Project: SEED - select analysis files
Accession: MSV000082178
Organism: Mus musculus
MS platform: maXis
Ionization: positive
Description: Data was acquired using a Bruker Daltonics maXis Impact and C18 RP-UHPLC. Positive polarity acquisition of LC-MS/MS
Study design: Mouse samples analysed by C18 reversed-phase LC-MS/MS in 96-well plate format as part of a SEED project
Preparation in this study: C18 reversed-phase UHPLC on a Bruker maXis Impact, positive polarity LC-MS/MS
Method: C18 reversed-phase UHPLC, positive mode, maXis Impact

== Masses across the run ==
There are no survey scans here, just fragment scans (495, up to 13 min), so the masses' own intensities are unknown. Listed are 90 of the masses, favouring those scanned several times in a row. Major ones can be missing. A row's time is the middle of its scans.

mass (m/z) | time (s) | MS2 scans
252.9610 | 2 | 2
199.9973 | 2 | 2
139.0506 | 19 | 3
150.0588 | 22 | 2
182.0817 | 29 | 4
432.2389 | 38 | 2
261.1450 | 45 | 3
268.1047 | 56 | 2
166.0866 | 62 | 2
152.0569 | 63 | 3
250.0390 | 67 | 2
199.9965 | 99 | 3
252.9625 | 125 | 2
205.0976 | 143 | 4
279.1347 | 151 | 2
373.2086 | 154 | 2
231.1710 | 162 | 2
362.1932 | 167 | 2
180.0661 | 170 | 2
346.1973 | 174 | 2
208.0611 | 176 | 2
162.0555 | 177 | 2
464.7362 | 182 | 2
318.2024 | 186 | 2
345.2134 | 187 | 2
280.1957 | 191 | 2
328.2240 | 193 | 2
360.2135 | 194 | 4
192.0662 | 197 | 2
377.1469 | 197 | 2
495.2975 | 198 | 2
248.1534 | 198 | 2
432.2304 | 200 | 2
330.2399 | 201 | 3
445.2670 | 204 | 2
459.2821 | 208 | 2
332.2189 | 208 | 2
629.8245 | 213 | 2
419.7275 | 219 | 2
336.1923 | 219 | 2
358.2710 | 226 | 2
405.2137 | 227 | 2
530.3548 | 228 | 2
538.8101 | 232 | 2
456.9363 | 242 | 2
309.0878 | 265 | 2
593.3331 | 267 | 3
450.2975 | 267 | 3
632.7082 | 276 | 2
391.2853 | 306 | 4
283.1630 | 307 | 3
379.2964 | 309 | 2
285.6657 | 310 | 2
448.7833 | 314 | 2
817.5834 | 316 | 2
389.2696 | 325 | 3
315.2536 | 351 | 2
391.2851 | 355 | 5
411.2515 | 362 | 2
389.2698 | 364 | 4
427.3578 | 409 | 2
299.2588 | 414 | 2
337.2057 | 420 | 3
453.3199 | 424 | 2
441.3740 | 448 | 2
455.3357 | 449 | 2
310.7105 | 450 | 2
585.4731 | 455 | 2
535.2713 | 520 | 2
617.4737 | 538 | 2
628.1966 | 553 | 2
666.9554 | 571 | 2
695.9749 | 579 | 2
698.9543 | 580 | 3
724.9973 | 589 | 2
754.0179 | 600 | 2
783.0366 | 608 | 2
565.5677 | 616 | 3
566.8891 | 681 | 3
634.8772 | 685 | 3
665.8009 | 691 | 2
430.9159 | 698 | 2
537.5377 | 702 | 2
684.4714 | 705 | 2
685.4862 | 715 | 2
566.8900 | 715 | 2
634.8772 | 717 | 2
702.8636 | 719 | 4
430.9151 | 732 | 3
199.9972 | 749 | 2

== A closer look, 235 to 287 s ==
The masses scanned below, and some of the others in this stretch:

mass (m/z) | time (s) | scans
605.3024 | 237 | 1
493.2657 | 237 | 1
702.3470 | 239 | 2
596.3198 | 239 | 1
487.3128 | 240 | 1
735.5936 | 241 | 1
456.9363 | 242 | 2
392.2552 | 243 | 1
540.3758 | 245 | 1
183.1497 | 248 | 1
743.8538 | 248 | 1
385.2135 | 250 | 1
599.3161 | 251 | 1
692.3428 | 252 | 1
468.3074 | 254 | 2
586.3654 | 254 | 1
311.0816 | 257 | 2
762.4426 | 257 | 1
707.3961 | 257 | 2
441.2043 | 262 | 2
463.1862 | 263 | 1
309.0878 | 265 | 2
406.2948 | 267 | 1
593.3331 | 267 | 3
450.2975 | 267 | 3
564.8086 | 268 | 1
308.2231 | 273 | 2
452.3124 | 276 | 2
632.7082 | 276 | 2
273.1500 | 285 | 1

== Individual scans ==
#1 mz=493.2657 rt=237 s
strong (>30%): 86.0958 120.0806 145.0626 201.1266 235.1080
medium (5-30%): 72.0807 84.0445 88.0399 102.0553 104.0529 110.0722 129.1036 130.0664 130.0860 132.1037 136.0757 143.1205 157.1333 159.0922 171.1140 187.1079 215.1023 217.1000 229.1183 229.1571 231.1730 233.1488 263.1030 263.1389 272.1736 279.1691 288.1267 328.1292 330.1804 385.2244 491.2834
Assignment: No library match. No formula scored well. By mass alone: 159.0922 C10H11N2+, 102.0553 C4H8NO2+, 88.0399 C3H6NO2+, 86.0958 C5H12N+, 84.0445 C4H6NO+, 72.0807 C4H10N+.

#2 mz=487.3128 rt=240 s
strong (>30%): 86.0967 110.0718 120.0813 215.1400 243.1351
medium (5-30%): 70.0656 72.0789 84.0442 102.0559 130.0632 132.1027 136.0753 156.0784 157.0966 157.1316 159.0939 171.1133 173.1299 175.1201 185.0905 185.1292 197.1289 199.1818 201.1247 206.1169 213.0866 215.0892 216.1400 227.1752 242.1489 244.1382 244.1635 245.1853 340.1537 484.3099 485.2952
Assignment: Ion C23H43N4O7+, likely [M+H]+ of C23H42N4O7; structure open. (p = 0.91).
Peak assignments:
70.0656: C4H8N+
84.0442: C4H6NO+
86.0967: C5H12N+
102.0559: C4H8NO2+
110.0718: C5H8N3+
132.1027: C6H14NO2+
136.0753: C8H10NO+
157.0966: C7H13N2O2+
171.1133: C8H15N2O2+
175.1201: C6H15N4O2+
185.1292: C9H17N2O2+
197.1289: C10H17N2O2+
199.1818: C11H23N2O+
201.1247: C9H17N2O3+
213.0866: C9H13N2O4+
215.1400: C10H19N2O3+
227.1752: C12H23N2O2+
243.1351: C11H19N2O4+

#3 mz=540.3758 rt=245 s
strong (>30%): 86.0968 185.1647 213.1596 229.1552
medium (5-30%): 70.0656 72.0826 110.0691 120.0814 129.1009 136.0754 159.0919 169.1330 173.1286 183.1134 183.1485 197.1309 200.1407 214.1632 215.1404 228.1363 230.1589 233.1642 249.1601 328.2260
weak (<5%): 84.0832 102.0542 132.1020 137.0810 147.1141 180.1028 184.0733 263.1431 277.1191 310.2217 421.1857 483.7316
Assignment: Ion C27H50N5O6+, likely [M+H]+ of C27H49N5O6; structure open. (p = 0.90).
Peak assignments:
70.0656: C4H8N+
86.0968: C5H12N+
132.1020: C6H14NO2+
136.0754: C8H10NO+
147.1141: C6H15N2O2+
159.0919: C10H11N2+
173.1286: C8H17N2O2+
180.1028: C10H14NO2+
183.1134: C9H15N2O2+
185.1647: C10H21N2O+
200.1407: C9H18N3O2+
213.1596: C11H21N2O2+
215.1404: C10H19N2O3+
229.1552: C11H21N2O3+
249.1601: C14H21N2O2+
263.1431: C19H19O+
277.1191: C14H17N2O4+

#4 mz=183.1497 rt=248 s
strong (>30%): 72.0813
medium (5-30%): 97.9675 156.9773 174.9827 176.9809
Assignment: Ion C10H19N2O+, likely [M+H]+ of C10H18N2O; structure open. (p = 0.90).
Peak assignments:
72.0813: C4H10N+

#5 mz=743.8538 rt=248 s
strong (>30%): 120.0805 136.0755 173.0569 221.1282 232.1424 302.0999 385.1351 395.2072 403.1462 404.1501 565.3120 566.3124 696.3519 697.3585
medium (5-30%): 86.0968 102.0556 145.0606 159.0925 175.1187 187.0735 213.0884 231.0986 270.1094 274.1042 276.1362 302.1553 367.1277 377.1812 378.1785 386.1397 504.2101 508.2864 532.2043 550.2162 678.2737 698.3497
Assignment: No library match. No formula scored well. By mass alone: 159.0925 C10H11N2+, 145.0606 C5H9N2O3+, 102.0556 C4H8NO2+, 86.0968 C5H12N+.

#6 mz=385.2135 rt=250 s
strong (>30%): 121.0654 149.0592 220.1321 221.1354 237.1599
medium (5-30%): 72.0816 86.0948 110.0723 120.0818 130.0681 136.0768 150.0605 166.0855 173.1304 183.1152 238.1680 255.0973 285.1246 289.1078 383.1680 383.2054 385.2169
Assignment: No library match. No formula scored well. By mass alone: 121.0654 C8H9O+, 72.0816 C4H10N+.

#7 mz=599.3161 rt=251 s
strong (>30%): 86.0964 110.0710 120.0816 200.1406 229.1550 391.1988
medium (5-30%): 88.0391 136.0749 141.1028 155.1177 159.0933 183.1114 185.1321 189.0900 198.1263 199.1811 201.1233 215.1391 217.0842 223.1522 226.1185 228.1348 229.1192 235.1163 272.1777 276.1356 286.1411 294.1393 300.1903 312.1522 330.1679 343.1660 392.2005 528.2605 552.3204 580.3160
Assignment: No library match. No formula scored well. By mass alone: 141.1028 C7H13N2O+, 110.0710 C5H8N3+, 88.0391 C3H6NO2+, 86.0964 C5H12N+.

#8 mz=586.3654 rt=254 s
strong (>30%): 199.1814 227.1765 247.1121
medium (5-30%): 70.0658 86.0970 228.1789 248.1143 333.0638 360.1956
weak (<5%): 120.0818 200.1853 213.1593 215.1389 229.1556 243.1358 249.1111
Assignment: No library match. No formula scored well. By mass alone: 86.0970 C5H12N+, 70.0658 C4H8N+.

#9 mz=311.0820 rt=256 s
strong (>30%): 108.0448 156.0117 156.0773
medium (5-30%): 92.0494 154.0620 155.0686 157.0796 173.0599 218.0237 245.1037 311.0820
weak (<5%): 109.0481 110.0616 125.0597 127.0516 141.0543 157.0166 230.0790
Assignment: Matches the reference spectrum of Sulfadimethoxine. Formula C12H14N4O4S, ion [M+H]+, structure COc1cc(NS(=O)(=O)c2ccc(N)cc2)nc(OC)n1. Ambiguous: Sulfadoxine (COc1ncnc(NS(=O)(=O)c2ccc(N)cc2)c1OC) fits too. Class: Benzenoids / Benzene and substituted derivatives.
Peak assignments:
92.0494: C6H6N+
108.0448: C6H6NO+
125.0597: C7H9O2+
141.0543: C7H9O3+
154.0620: C6H8N3O2+
156.0117: C6H6NO2S+
156.0773: C6H10N3O2+
218.0237: C6H8N3O4S+
245.1037: C12H13N4O2+
311.0820: C12H15N4O4S+ precursor

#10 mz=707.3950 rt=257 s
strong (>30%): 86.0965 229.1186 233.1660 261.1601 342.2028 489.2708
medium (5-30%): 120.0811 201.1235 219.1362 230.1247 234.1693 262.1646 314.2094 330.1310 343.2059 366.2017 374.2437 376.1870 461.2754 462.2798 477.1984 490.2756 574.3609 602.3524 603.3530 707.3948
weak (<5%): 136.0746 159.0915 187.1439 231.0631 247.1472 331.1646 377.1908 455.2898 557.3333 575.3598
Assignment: Ion C34H55N6O10+, likely [M+H]+ of C34H54N6O10; structure open. (p = 0.88).
Peak assignments:
86.0965: C5H12N+
187.1439: C9H19N2O2+
201.1235: C9H17N2O3+
219.1362: C10H15N6+
229.1186: C10H17N2O4+
233.1660: C14H21N2O+
261.1601: C15H21N2O2+
330.1310: C13H20N3O7+
342.2028: C16H28N3O5+
374.2437: C21H32N3O3+
376.1870: C19H26N3O5+
477.1984: C22H29N4O8+
602.3524: C28H50N4O10+•
707.3948: C34H55N6O10+ precursor

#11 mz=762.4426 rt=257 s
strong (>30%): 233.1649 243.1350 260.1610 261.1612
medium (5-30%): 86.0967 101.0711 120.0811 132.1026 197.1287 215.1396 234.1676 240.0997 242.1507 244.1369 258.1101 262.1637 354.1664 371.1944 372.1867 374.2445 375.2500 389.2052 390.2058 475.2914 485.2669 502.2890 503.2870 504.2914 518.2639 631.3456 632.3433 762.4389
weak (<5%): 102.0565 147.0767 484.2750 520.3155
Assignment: Ion C37H60N7O10+, likely [M+H]+ of C37H59N7O10; structure open. (p = 0.97).
Peak assignments:
86.0967: C5H12N+
101.0711: C4H9N2O+
132.1026: C6H14NO2+
147.0767: C5H11N2O3+
197.1287: C10H17N2O2+
215.1396: C10H19N2O3+
233.1649: C14H21N2O+
240.0997: C11H10N7+
242.1507: C11H20N3O3+
260.1610: C11H22N3O4+
261.1612: C15H21N2O2+
371.1944: C16H27N4O6+
372.1867: C14H30NO10+
374.2445: C21H32N3O3+
485.2669: C27H37N2O6+
502.2890: C22H40N5O8+
631.3456: C31H47N6O8+
762.4389: C37H60N7O10+ precursor

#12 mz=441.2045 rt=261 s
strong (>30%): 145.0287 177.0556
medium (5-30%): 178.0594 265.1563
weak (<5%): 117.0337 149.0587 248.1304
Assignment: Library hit: Diferuloyl putrescine; C24H28N2O6; [M+H]+; COc1cc(C=CC(=O)NCCCCNC(=O)C=Cc2ccc(O)c(OC)c2)ccc1O. Belongs to Benzenoids / Phenols.
Peak assignments:
117.0337: C8H5O+
145.0287: C9H5O2+
177.0556: C10H9O3+ feruloyl acylium
265.1563: C14H21N2O3+

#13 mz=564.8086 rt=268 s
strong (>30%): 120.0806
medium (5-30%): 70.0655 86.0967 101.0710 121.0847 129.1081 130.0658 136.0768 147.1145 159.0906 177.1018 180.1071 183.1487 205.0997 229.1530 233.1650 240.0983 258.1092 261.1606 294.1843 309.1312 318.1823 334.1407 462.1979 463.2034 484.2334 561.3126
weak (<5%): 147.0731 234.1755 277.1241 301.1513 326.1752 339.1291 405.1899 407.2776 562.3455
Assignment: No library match. No formula scored well. By mass alone: 130.0658 C9H8N+, 101.0710 C4H9N2O+, 86.0967 C5H12N+, 70.0655 C4H8N+.

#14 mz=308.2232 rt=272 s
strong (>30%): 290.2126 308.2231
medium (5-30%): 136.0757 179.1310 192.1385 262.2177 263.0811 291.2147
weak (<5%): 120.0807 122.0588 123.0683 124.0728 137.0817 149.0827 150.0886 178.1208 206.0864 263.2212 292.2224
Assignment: Ion C18H30NO3+, likely [M+H]+ of C18H29NO3; structure open. (p = 0.99). Class: Pyridines and derivatives.
Peak assignments:
136.0757: C8H10NO+
179.1310: C11H17NO+•
192.1385: C12H18NO+
262.2177: C17H28NO+
290.2126: C18H28NO2+
308.2231: C18H30NO3+ precursor

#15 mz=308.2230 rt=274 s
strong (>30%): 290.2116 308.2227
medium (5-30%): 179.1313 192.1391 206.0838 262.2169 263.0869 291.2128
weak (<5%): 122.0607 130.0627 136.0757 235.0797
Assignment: Ion C18H30NO3+, likely [M+H]+ of C18H29NO3; structure open. (p = 0.97).
Peak assignments:
122.0607: C7H8NO+
136.0757: C8H10NO+
179.1313: C11H17NO+•
192.1391: C12H18NO+
262.2169: C17H28NO+
290.2116: C18H28NO2+
308.2227: C18H30NO3+ precursor

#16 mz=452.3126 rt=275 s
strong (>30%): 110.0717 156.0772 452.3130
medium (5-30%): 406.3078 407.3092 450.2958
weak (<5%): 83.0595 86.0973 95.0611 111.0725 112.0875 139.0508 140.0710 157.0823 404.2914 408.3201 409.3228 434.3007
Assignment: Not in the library, but it fragments like FA 18:2 amide of histidine offset by +34.0055 = +H2O2. Likely C24H41N3O5, observed as [M+H]+. Probably two hydroxyls across a double bond; the site is not known. Treat the relationship as a lead only.
Peak assignments:
95.0611: C5H7N2+
110.0717: C5H8N3+
112.0875: C5H10N3+
156.0772: C6H10N3O2+
406.3078: C23H40N3O3+
434.3007: C24H40N3O4+
452.3130: C24H42N3O5+ precursor

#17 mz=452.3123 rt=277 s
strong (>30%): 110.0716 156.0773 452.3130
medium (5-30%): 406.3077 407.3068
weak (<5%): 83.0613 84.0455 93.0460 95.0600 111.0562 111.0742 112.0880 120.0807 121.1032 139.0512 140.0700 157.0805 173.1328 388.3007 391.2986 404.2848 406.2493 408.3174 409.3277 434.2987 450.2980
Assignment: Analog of FA 18:2 amide of histidine; mass difference +34.0055, +H2O2. So [M+H]+ of C24H41N3O5. Likely change: two hydroxyls across a double bond. The scaffold is a hypothesis.
Peak assignments:
83.0613: C4H7N2+
95.0600: C5H7N2+
110.0716: C5H8N3+
112.0880: C5H10N3+
156.0773: C6H10N3O2+
406.3077: C23H40N3O3+
452.3130: C24H42N3O5+ precursor

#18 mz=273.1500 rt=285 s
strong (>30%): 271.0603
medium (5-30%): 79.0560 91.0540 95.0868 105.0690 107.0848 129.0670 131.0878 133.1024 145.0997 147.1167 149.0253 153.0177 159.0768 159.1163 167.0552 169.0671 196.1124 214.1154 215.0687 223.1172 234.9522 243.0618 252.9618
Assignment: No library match. No formula scored well. By mass alone: 147.1167 C11H15+, 91.0540 C7H7+.

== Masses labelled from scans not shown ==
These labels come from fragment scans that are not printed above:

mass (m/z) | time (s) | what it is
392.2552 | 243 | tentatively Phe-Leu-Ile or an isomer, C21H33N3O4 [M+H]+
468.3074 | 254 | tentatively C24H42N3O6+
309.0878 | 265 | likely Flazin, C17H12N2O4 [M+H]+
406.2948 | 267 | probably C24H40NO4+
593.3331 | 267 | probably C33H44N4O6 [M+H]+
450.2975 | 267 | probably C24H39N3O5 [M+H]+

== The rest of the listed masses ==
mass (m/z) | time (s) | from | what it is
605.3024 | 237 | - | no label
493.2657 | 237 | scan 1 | no label
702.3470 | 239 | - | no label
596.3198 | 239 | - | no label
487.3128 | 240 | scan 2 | probably C23H42N4O7 [M+H]+
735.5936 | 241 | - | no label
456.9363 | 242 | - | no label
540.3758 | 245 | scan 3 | probably C27H49N5O6 [M+H]+
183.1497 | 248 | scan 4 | probably C10H18N2O [M+H]+
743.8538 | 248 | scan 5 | no label
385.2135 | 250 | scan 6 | no label
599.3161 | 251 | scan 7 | no label
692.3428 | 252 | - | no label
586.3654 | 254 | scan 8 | no label
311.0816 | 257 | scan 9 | putatively Sulfadimethoxine or an isomer, C12H14N4O4S [M+H]+, often an added standard
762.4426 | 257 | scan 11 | probably C37H59N7O10 [M+H]+
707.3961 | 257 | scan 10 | probably C34H54N6O10 [M+H]+
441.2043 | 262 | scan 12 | putatively Diferuloyl putrescine, C24H28N2O6 [M+H]+
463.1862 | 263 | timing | probably [M+Na]+ of the molecule that gives 441.2043 (putatively Diferuloyl putrescine)
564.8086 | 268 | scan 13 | no label
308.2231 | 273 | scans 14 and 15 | probably C18H29NO3 [M+H]+
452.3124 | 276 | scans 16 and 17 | probably C24H41N3O5 [M+H]+
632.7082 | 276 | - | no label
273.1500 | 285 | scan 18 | no label

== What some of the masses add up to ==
- At 262 s, 2 masses probably come from one molecule, putatively Diferuloyl putrescine (C24H28N2O6): 441.2043 [M+H]+ and 463.1862 [M+Na]+.